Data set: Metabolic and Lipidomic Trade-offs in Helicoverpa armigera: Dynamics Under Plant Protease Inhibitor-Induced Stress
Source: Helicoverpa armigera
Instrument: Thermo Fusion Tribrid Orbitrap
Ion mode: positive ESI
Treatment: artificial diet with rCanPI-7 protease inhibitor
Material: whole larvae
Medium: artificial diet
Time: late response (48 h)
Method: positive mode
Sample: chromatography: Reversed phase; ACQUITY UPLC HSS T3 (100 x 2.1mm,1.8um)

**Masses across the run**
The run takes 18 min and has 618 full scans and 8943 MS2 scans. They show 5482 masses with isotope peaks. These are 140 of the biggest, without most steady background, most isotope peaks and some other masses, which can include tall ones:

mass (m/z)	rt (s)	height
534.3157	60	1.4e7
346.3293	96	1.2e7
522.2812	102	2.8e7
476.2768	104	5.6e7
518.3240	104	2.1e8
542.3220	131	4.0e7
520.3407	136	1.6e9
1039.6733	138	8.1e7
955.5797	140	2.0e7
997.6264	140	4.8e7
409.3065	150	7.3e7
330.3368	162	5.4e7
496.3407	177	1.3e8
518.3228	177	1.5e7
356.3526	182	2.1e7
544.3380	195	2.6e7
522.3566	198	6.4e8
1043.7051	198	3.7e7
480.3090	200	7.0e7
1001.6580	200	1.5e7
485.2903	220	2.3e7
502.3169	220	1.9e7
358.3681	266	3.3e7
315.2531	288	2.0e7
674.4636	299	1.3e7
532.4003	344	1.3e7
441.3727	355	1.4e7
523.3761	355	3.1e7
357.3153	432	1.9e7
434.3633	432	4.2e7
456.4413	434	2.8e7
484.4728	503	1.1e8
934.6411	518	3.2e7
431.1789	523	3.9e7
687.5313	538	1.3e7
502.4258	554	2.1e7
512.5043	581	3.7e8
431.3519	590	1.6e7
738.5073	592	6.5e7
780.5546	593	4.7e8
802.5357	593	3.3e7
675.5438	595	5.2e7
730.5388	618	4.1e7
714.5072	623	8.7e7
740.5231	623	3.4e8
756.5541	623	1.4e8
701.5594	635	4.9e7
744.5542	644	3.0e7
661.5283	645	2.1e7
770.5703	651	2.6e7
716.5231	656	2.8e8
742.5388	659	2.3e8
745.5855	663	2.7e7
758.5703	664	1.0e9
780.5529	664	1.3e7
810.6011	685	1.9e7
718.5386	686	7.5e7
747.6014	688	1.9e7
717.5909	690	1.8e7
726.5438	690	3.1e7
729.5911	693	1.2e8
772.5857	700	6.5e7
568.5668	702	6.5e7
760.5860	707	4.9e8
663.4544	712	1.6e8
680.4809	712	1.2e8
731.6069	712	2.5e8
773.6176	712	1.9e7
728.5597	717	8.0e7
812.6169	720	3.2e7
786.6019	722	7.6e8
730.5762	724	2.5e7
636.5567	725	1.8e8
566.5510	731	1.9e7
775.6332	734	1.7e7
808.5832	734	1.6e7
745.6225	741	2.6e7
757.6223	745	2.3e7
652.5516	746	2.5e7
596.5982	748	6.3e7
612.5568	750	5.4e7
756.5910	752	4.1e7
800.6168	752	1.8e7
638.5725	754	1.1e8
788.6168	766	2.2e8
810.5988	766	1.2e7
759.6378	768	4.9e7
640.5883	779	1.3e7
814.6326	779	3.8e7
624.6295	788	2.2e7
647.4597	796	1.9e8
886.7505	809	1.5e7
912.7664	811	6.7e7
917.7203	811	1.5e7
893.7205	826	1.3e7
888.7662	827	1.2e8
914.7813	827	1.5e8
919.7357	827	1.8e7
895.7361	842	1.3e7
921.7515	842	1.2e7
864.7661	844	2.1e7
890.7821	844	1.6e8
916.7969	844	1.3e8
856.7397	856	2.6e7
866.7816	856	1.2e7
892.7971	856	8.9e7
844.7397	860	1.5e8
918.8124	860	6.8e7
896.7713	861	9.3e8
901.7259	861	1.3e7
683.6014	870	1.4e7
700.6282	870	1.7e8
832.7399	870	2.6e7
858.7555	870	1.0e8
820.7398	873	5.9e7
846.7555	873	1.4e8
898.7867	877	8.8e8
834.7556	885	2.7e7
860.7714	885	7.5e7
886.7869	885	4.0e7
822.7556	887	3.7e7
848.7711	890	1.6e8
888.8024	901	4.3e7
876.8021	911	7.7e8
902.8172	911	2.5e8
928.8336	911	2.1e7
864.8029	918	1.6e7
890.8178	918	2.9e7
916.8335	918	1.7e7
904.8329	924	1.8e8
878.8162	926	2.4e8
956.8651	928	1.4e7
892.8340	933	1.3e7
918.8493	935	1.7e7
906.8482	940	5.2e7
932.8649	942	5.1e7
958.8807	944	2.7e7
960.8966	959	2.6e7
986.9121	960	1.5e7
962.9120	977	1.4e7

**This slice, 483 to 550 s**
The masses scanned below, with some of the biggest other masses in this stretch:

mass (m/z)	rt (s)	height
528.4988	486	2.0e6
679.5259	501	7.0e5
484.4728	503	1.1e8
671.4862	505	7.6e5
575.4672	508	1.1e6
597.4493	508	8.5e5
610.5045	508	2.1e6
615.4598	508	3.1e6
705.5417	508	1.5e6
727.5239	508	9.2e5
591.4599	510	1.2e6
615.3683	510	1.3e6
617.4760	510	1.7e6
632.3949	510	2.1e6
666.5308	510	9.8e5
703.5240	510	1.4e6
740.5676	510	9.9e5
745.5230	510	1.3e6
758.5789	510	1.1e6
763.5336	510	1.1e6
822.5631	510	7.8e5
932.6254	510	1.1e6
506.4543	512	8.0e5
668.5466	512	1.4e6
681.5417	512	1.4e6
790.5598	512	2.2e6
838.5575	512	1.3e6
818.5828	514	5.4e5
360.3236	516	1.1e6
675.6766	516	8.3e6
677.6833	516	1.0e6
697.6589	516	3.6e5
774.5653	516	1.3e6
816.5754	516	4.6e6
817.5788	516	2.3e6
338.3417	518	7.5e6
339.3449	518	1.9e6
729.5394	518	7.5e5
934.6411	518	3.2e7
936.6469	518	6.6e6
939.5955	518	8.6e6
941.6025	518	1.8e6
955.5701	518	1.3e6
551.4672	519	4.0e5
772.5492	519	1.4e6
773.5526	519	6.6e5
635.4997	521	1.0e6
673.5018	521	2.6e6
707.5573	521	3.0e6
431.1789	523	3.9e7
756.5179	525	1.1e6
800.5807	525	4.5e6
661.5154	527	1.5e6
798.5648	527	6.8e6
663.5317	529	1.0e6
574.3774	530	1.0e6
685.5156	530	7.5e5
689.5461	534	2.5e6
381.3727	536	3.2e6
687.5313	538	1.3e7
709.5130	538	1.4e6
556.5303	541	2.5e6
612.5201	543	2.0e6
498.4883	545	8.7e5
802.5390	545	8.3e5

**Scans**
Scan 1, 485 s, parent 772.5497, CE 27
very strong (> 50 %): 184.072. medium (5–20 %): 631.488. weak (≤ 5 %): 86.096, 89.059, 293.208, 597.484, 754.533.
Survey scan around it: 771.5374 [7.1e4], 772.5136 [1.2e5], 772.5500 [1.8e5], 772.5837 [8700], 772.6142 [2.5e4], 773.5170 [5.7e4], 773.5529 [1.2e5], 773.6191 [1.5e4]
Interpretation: Probably PC 34:3;O, C42H78NO9P, as [M+H]+.
Peak assignments: 184.072 C5H15NO4P+; 631.488 C39H67O6+

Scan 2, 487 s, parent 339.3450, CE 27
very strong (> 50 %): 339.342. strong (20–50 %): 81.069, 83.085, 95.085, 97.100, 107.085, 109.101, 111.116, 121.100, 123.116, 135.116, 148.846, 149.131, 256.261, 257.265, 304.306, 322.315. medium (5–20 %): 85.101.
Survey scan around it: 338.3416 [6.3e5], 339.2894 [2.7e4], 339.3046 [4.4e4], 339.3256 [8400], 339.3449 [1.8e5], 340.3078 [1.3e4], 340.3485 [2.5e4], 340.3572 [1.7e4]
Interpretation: Tentatively the lipid FA 22:1 amide (C22H43NO, [M+H]+). What was isolated is the M+1 isotope of that ion.

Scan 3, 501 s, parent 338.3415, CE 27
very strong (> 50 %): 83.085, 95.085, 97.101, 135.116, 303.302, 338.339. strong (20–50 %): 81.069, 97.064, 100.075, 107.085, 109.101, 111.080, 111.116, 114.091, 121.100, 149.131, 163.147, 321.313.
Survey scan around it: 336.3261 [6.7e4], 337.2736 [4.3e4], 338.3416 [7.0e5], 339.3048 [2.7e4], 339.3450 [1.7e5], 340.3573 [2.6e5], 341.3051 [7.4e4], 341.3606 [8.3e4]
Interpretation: The ion is C22H44NO+. Likely class: Fatty Acyls.
Peak assignments: 81.069 C6H9+; 83.085 C6H11+; 95.085 C7H11+; 97.064 C6H9O+; 97.101 C7H13+; 100.075 C5H10NO+; 107.085 C8H11+; 109.101 C8H13+; 111.080 C7H11O+; 111.116 C8H15+; 114.091 C6H12NO+; 121.100 C9H13+; 135.116 C10H15+; 149.131 C11H17+; 163.147 C12H19+; 303.302 C22H39+ (loss of H2O + NH3); 321.313 C22H41O+ (loss of NH3); 338.339 C22H44NO+ precursor

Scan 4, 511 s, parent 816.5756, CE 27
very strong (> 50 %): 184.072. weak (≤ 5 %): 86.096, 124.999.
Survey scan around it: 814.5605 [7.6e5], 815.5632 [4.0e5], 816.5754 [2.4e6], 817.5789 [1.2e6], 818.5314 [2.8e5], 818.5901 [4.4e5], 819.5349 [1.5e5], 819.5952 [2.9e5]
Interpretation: Probably PC 36:3;O2, C44H82NO10P, as [M+H]+.
Peak assignments: 184.072 C5H15NO4P+

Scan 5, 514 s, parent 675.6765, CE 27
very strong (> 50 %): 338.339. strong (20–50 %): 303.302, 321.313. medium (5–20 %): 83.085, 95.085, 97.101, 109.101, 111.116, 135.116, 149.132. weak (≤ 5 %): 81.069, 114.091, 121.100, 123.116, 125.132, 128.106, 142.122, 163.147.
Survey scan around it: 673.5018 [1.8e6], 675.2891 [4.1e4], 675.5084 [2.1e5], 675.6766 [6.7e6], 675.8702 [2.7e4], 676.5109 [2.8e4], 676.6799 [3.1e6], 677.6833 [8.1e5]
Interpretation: This mass peaks at the same time as that of scan 3, and the two masses fit one molecule, C22H43NO, as [M+H]+ there and [2M+H]+ here. The ion is then C44H87N2O2+.
Peak assignments: 81.069 C6H9+; 83.085 C6H11+; 95.085 C7H11+; 97.101 C7H13+; 109.101 C8H13+; 111.116 C8H15+; 114.091 C6H12NO+; 121.100 C9H13+; 123.116 C9H15+; 135.116 C10H15+; 149.132 C11H17+; 163.147 C12H19+; 303.302 C22H39+; 321.313 C22H41O+; 338.339 C22H44NO+

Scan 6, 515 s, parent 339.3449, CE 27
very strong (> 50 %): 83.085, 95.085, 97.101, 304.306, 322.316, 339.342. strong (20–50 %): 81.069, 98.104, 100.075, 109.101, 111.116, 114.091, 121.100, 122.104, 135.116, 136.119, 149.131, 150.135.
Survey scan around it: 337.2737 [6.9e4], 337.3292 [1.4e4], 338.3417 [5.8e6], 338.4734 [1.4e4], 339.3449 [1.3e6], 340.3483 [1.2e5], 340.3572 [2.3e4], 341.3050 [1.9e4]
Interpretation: Tentatively the lipid FA 22:1 amide (C22H43NO, [M+H]+). What was isolated is the M+1 isotope of that ion.

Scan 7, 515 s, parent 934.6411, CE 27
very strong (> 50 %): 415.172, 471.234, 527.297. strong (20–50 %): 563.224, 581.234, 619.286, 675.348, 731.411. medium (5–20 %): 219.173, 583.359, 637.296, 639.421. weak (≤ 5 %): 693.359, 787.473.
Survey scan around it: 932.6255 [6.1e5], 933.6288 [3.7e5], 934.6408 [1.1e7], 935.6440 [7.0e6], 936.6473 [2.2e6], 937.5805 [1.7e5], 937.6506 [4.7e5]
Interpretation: Tentatively CC(C)(C)c1cc(CCC(=O)OCC(CO)(COC(=O)CCc2cc(C(C)(C)C)c(O)c(C(C)(C)C)c2)COC(=O)CCc2cc(C(C)(C)C)c(O)c(C(C)(C)C)c2)cc(C(C)(C)C)c1O (C56H84O10, [M+NH4]+).
Structure candidates for C56H84O10 [M+NH4]+, most likely first: CC(C)(C)c1cc(CCC(=O)OCC(CO)(COC(=O)CCc2cc(C(C)(C)C)c(O)c(C(C)(C)C)c2)COC(=O)CCc2cc(C(C)(C)C)c(O)c(C(C)(C)C)c2)cc(C(C)(C)C)c1O, p=0.70; not listed, p=0.30
Peak assignments: 219.173 C15H23O+; 415.172 C23H27O7+; 471.234 C27H35O7+; 527.297 C31H43O7+; 581.234 C32H37O10+; 583.359 C35H51O7+; 637.296 C36H45O10+; 639.421 C39H59O7+

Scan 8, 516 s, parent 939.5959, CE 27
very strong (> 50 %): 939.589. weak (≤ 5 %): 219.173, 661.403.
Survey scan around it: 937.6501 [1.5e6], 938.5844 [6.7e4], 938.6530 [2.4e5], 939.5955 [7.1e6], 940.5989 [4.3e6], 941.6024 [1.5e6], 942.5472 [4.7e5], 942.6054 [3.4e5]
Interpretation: Comes out with scan 7, and together they fit one molecule, C56H84O10, as [M+NH4]+ there and [M+Na]+ here. So this ion is probably C56H84NaO10+.
Structure candidates for C56H84O10 [M+Na]+, most likely first: CC(C)(C)c1cc(CCC(=O)OCC(CO)(COC(=O)CCc2cc(C(C)(C)C)c(O)c(C(C)(C)C)c2)COC(=O)CCc2cc(C(C)(C)C)c(O)c(C(C)(C)C)c2)cc(C(C)(C)C)c1O, p=0.35; not listed, p=0.65
Peak assignments: 219.173 C15H23O+; 661.403 C39H58NaO7+; 939.589 C56H84NaO10+ precursor

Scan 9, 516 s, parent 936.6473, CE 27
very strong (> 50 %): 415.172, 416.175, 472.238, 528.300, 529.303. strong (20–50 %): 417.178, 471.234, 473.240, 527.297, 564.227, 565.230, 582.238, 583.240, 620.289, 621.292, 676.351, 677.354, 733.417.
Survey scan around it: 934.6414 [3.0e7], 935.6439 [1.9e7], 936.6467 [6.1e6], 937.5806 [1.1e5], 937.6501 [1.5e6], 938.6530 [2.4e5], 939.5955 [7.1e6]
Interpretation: Ion formula probably C56H88NO10+. What was isolated is the M+2 isotope of that ion.

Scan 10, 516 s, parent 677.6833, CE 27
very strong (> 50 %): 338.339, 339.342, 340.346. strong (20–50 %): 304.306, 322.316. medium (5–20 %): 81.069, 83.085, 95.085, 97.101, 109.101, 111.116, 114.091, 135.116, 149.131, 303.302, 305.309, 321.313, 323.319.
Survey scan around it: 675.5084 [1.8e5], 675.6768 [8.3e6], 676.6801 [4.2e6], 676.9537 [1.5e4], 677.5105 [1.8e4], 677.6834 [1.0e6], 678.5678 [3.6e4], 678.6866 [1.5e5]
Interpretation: Ion formula probably C44H87N2O2+. What was isolated is the M+2 isotope of that ion.

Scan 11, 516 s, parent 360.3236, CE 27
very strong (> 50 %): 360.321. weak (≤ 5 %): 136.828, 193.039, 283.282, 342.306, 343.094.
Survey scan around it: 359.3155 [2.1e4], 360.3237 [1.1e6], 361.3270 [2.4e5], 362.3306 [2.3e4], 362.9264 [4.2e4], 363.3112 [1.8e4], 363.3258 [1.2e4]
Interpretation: This mass peaks at the same time as that of scan 3, and the two masses fit one molecule, C22H43NO, as [M+H]+ there and [M+Na]+ here. The ion is then C22H43NNaO+.

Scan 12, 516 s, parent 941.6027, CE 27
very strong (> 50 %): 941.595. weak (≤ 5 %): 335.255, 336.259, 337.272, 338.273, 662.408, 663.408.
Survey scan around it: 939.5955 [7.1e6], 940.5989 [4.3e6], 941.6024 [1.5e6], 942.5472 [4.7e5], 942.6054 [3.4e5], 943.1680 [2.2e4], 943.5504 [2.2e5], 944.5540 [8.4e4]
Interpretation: Ion formula probably C56H84NaO10+. What was isolated is the M+2 isotope of that ion.

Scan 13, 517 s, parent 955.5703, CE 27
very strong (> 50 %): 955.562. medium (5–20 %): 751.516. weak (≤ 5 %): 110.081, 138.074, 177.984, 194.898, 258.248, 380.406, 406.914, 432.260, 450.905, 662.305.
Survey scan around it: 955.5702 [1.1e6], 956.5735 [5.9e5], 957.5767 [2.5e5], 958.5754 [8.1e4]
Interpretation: Comes out with scan 7, and the two masses fit one molecule, C56H84O10, as [M+NH4]+ there and [M+K]+ here. The ion is then C56H84KO10+.

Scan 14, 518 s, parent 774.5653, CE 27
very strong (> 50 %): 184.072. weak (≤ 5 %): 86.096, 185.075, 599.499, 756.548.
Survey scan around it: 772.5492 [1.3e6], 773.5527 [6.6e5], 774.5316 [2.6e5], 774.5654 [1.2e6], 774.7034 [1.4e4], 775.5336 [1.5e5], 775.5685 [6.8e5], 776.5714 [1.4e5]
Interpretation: C42H81NO9P+; most likely C42H80NO9P as [M+H]+. No structure assigned. Likely class: Glycerophospholipids.
Peak assignments: 184.072 C5H15NO4P+

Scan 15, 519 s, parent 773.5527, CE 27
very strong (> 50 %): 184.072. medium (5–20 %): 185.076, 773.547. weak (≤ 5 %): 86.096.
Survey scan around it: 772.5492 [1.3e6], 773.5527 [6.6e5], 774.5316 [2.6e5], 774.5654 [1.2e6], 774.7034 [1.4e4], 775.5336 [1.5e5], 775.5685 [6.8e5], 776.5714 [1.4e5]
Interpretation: Probably PC 34:3;O, C42H78NO9P, as [M+H]+. What was isolated is the M+1 isotope of that ion.

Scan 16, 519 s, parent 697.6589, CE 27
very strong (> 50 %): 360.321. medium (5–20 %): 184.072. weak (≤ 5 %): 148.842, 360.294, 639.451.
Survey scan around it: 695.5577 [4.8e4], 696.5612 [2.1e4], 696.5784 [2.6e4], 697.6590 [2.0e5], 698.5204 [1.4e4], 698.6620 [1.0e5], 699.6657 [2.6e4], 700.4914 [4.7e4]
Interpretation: This mass peaks at the same time as that of scan 3, and the two masses fit one molecule, C22H43NO, as [M+H]+ there and [2M+Na]+ here. The ion is then C44H86N2NaO2+.
Peak assignments: 360.321 C22H43NNaO+

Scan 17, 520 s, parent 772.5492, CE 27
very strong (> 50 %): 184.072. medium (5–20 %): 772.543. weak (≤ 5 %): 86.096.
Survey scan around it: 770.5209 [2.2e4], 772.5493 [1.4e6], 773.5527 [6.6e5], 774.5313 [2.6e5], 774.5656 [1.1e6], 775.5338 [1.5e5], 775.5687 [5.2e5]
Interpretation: Probably PC 34:3;O, C42H78NO9P, as [M+H]+.
Peak assignments: 184.072 C5H15NO4P+; 772.543 C42H79NO9P+ precursor

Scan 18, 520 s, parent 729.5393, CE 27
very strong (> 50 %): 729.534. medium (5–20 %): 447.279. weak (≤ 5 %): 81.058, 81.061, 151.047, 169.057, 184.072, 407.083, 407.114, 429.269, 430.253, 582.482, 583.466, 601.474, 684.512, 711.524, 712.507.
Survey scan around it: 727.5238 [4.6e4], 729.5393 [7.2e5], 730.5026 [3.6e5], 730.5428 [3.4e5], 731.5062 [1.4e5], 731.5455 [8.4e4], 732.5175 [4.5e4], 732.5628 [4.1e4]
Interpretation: C41H74N2NaO7+; most likely C41H74N2O7 as [M+Na]+. No structure assigned.
Peak assignments: 151.047 C5H8N2NaO2+; 169.057 C5H10N2NaO3+; 184.072 C10H11NNaO+; 429.269 C23H38N2NaO4+; 430.253 C23H37NNaO5+; 447.279 C23H40N2NaO5+; 684.512 C40H71NNaO6+ (loss of CH3NO); 711.524 C41H72N2NaO6+ (loss of H2O); 712.507 C41H71NNaO7+ (loss of NH3); 729.534 C41H74N2NaO7+ precursor

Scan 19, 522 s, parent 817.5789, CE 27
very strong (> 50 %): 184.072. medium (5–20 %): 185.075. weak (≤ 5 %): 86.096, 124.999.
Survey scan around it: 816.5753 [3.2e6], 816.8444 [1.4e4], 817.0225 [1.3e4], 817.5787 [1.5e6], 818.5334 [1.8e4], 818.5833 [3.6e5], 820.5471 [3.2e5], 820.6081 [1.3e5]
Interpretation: Probably PC 36:3;O2, C44H82NO10P, as [M+H]+. What was isolated is the M+1 isotope of that ion.

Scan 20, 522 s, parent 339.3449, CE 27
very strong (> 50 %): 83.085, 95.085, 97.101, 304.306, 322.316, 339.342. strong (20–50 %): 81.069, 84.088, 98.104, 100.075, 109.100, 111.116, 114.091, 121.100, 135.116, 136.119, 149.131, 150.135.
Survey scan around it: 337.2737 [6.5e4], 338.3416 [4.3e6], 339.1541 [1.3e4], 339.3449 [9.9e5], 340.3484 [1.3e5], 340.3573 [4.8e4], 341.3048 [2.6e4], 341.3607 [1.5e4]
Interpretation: Tentatively the lipid FA 22:1 amide (C22H43NO, [M+H]+). What was isolated is the M+1 isotope of that ion.

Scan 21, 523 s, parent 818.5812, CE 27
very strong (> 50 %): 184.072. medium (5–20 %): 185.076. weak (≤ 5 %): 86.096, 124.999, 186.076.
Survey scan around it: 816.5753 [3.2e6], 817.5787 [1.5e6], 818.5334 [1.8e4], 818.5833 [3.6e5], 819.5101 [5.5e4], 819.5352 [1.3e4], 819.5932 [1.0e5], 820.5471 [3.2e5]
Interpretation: Tentatively the lipid PC 36:3;O2 (C44H82NO10P, [M+H]+). What was isolated is the M+2 isotope of that ion.

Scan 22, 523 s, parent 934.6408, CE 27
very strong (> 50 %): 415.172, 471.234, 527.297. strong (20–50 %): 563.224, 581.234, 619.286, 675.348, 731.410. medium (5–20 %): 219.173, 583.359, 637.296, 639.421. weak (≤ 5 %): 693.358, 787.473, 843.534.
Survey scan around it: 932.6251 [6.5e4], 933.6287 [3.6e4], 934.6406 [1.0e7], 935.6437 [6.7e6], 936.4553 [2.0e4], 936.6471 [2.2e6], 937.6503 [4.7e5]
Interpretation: Tentatively CC(C)(C)c1cc(CCC(=O)OCC(CO)(COC(=O)CCc2cc(C(C)(C)C)c(O)c(C(C)(C)C)c2)COC(=O)CCc2cc(C(C)(C)C)c(O)c(C(C)(C)C)c2)cc(C(C)(C)C)c1O (C56H84O10, [M+NH4]+).
Structure candidates for C56H84O10 [M+NH4]+, most likely first: CC(C)(C)c1cc(CCC(=O)OCC(CO)(COC(=O)CCc2cc(C(C)(C)C)c(O)c(C(C)(C)C)c2)COC(=O)CCc2cc(C(C)(C)C)c(O)c(C(C)(C)C)c2)cc(C(C)(C)C)c1O, p=0.70; not listed, p=0.30
Peak assignments: 219.173 C15H23O+; 415.172 C23H27O7+; 471.234 C27H35O7+; 527.297 C31H43O7+; 581.234 C32H37O10+; 583.359 C35H51O7+; 637.296 C36H45O10+; 639.421 C39H59O7+

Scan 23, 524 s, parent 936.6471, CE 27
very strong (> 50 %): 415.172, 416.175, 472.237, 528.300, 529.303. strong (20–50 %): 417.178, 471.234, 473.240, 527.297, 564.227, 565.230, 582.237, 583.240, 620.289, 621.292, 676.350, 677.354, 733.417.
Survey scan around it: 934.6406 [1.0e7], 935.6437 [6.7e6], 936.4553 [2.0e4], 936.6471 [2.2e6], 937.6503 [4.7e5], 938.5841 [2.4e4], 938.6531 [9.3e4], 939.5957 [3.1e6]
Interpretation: Ion formula probably C56H88NO10+. What was isolated is the M+2 isotope of that ion.

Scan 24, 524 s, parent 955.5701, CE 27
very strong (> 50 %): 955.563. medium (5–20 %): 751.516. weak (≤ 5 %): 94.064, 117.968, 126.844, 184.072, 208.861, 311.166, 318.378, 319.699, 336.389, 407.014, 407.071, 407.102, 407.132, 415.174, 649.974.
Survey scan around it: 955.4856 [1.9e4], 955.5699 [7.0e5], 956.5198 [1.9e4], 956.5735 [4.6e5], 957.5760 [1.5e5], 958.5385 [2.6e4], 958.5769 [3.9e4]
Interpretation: Comes out with scan 7, and together they fit one molecule, C56H84O10, as [M+NH4]+ there and [M+K]+ here. That would make the ion C56H84KO10+.

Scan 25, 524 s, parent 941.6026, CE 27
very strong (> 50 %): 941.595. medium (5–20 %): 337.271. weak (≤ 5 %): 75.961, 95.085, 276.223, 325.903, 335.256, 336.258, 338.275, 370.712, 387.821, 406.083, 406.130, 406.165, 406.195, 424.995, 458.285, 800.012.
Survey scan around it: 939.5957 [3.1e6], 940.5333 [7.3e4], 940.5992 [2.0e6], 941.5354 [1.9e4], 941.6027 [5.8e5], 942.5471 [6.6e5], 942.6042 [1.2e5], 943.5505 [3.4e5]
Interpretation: Ion formula probably C56H84NaO10+. What was isolated is the M+2 isotope of that ion.

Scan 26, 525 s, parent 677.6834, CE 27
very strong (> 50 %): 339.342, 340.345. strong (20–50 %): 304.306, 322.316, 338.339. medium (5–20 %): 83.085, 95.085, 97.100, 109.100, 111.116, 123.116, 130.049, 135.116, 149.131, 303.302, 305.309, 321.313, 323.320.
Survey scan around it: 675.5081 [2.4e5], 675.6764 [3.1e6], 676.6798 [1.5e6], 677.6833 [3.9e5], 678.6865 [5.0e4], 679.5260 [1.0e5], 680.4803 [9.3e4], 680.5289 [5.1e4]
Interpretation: Ion formula probably C44H87N2O2+. What was isolated is the M+2 isotope of that ion.

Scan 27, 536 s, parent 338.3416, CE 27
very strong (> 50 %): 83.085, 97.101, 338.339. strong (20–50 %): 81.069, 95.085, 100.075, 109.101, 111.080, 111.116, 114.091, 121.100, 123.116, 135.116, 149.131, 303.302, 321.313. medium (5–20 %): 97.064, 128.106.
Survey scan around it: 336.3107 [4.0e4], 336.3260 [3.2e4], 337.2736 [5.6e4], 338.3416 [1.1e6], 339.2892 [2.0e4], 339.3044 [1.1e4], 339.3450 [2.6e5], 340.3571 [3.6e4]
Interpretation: Lipid FA 22:1 amide (C22H43NO, [M+H]+), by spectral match. Belongs to fatty acid amide.
Peak assignments: 81.069 C6H9+; 83.085 C6H11+; 95.085 C7H11+; 97.064 C6H9O+; 97.101 C7H13+; 100.075 C5H10NO+; 109.101 C8H13+; 111.080 C7H11O+; 111.116 C8H15+; 114.091 C6H12NO+; 121.100 C9H13+; 123.116 C9H15+; 128.106 C7H14NO+; 135.116 C10H15+; 149.131 C11H17+; 303.302 C22H39+ (loss of H2O + NH3); 321.313 C22H41O+ (loss of NH3); 338.339 C22H44NO+ precursor

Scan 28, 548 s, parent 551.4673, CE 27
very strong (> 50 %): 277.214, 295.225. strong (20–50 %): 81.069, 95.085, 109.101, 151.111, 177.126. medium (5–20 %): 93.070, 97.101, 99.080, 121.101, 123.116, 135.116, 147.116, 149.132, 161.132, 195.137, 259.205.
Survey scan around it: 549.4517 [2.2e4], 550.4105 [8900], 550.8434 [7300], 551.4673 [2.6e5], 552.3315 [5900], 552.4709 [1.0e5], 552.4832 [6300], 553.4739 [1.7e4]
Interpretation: Ion formula probably C34H63O5+.
Peak assignments: 81.069 C6H9+; 93.070 C7H9+; 95.085 C7H11+; 97.101 C7H13+; 99.080 C6H11O+; 109.101 C8H13+; 121.101 C9H13+; 123.116 C9H15+; 135.116 C10H15+; 147.116 C11H15+; 149.132 C11H17+; 151.111 C10H15O+; 161.132 C12H17+; 177.126 C12H17O+; 195.137 C12H19O2+; 259.205 C18H27O+; 277.214 C18H29O2+; 295.225 C18H31O3+

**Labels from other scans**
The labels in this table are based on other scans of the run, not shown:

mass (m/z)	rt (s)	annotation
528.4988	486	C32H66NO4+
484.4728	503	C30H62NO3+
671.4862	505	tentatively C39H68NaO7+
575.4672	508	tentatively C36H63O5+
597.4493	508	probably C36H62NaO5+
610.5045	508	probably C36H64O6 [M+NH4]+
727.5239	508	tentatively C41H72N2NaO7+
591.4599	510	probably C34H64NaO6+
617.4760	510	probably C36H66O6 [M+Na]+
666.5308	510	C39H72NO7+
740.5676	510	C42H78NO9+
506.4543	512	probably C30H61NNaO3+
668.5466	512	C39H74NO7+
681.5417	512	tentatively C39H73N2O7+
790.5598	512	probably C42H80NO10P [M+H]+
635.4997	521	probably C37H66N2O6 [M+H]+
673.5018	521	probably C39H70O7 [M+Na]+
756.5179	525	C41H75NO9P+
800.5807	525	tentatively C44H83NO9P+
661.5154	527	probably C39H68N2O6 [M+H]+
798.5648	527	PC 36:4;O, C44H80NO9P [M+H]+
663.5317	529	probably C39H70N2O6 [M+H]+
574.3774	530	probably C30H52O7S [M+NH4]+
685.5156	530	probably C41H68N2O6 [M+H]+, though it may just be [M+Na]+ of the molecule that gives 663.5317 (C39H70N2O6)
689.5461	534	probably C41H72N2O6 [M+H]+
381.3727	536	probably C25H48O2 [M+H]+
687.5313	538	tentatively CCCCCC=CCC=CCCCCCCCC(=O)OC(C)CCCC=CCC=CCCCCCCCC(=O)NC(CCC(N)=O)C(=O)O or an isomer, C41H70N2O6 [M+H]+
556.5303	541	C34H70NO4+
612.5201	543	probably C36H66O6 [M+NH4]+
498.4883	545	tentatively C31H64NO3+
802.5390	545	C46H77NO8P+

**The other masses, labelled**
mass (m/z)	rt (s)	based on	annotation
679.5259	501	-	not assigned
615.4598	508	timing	probably [M+Na]+ of the molecule that gives 610.5045 (C36H64O6)
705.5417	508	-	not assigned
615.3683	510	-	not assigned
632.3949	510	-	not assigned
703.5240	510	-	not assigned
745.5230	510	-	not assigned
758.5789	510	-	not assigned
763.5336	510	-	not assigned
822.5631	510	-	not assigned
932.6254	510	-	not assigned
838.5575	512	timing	probably [M+Na]+ of the molecule that gives 816.5754 (likely PC 36:3;O2)
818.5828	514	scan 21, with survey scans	probably an isotope peak of 816.5754
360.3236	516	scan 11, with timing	probably [M+Na]+ of the molecule that gives 338.3417 (putatively FA 22:1 amide), usually a lab contaminant
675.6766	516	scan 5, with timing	probably [2M+H]+ of the molecule that gives 338.3417 (putatively FA 22:1 amide), usually a lab contaminant
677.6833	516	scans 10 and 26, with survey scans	probably an isotope peak of 675.6766
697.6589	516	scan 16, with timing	probably [2M+Na]+ of the molecule that gives 338.3417 (putatively FA 22:1 amide), usually a lab contaminant
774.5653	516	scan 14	probably C42H80NO9P [M+H]+
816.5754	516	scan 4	likely PC 36:3;O2, C44H82NO10P [M+H]+
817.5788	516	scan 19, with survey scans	probably an isotope peak of 816.5754
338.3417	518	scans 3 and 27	putatively FA 22:1 amide, C22H43NO [M+H]+, usually a lab contaminant
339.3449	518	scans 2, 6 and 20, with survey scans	probably an isotope peak of 338.3417
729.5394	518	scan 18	probably C41H74N2O7 [M+Na]+
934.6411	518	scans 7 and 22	tentatively CC(C)(C)c1cc(CCC(=O)OCC(CO)(COC(=O)CCc2cc(C(C)(C)C)c(O)c(C(C)(C)C)c2)COC(=O)CCc2cc(C(C)(C)C)c(O)c(C(C)(C)C)c2)cc(C(C)(C)C)c1O, C56H84O10 [M+NH4]+, usually a lab contaminant
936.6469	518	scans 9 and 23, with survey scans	probably an isotope peak of 934.6411
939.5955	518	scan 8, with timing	probably [M+Na]+ of the molecule that gives 934.6411 (C56H84O10), usually a lab contaminant
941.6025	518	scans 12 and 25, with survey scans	probably an isotope peak of 939.5955
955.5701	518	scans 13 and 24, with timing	probably [M+K]+ of the molecule that gives 934.6411 (C56H84O10), usually a lab contaminant
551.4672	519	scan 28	tentatively C34H63O5+
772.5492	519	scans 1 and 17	likely PC 34:3;O, C42H78NO9P [M+H]+
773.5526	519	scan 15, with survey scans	probably an isotope peak of 772.5492
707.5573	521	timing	probably [M+H]+ of the molecule that gives 729.5394 (C41H74N2O7)
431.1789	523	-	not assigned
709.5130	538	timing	probably [M+Na]+ of the molecule that gives 687.5313 (C41H70N2O6)

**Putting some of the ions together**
- At 508 s, 2 masses probably come from one molecule, C36H64O6: 610.5045 [M+NH4]+ and 615.4598 [M+Na]+.
- At 516 s, 2 masses probably come from one molecule, likely PC 36:3;O2 (C44H82NO10P): 816.5754 [M+H]+ and 838.5575 [M+Na]+.
- At 518 s, 4 masses probably come from one molecule, putatively FA 22:1 amide (C22H43NO), usually a lab contaminant: 338.3417 [M+H]+, 360.3236 [M+Na]+, 675.6766 [2M+H]+ and 697.6589 [2M+Na]+.
- At 518 s, 3 masses probably come from one molecule, tentatively CC(C)(C)c1cc(CCC(=O)OCC(CO)(COC(=O)CCc2cc(C(C)(C)C)c(O)c(C(C)(C)C)c2)COC(=O)CCc2cc(C(C)(C)C)c(O)c(C(C)(C)C)c2)cc(C(C)(C)C)c1O (C56H84O10), usually a lab contaminant: 934.6411 [M+NH4]+, 939.5955 [M+Na]+ and 955.5701 [M+K]+.
- At 518 s, 2 masses probably come from one molecule, C41H74N2O7: 729.5394 [M+Na]+ and 707.5573 [M+H]+.
- At 538 s, 2 masses probably come from one molecule, tentatively CCCCCC=CCC=CCCCCCCCC(=O)OC(C)CCCC=CCC=CCCCCCCCC(=O)NC(CCC(N)=O)C(=O)O or an isomer (C41H70N2O6): 687.5313 [M+H]+ and 709.5130 [M+Na]+.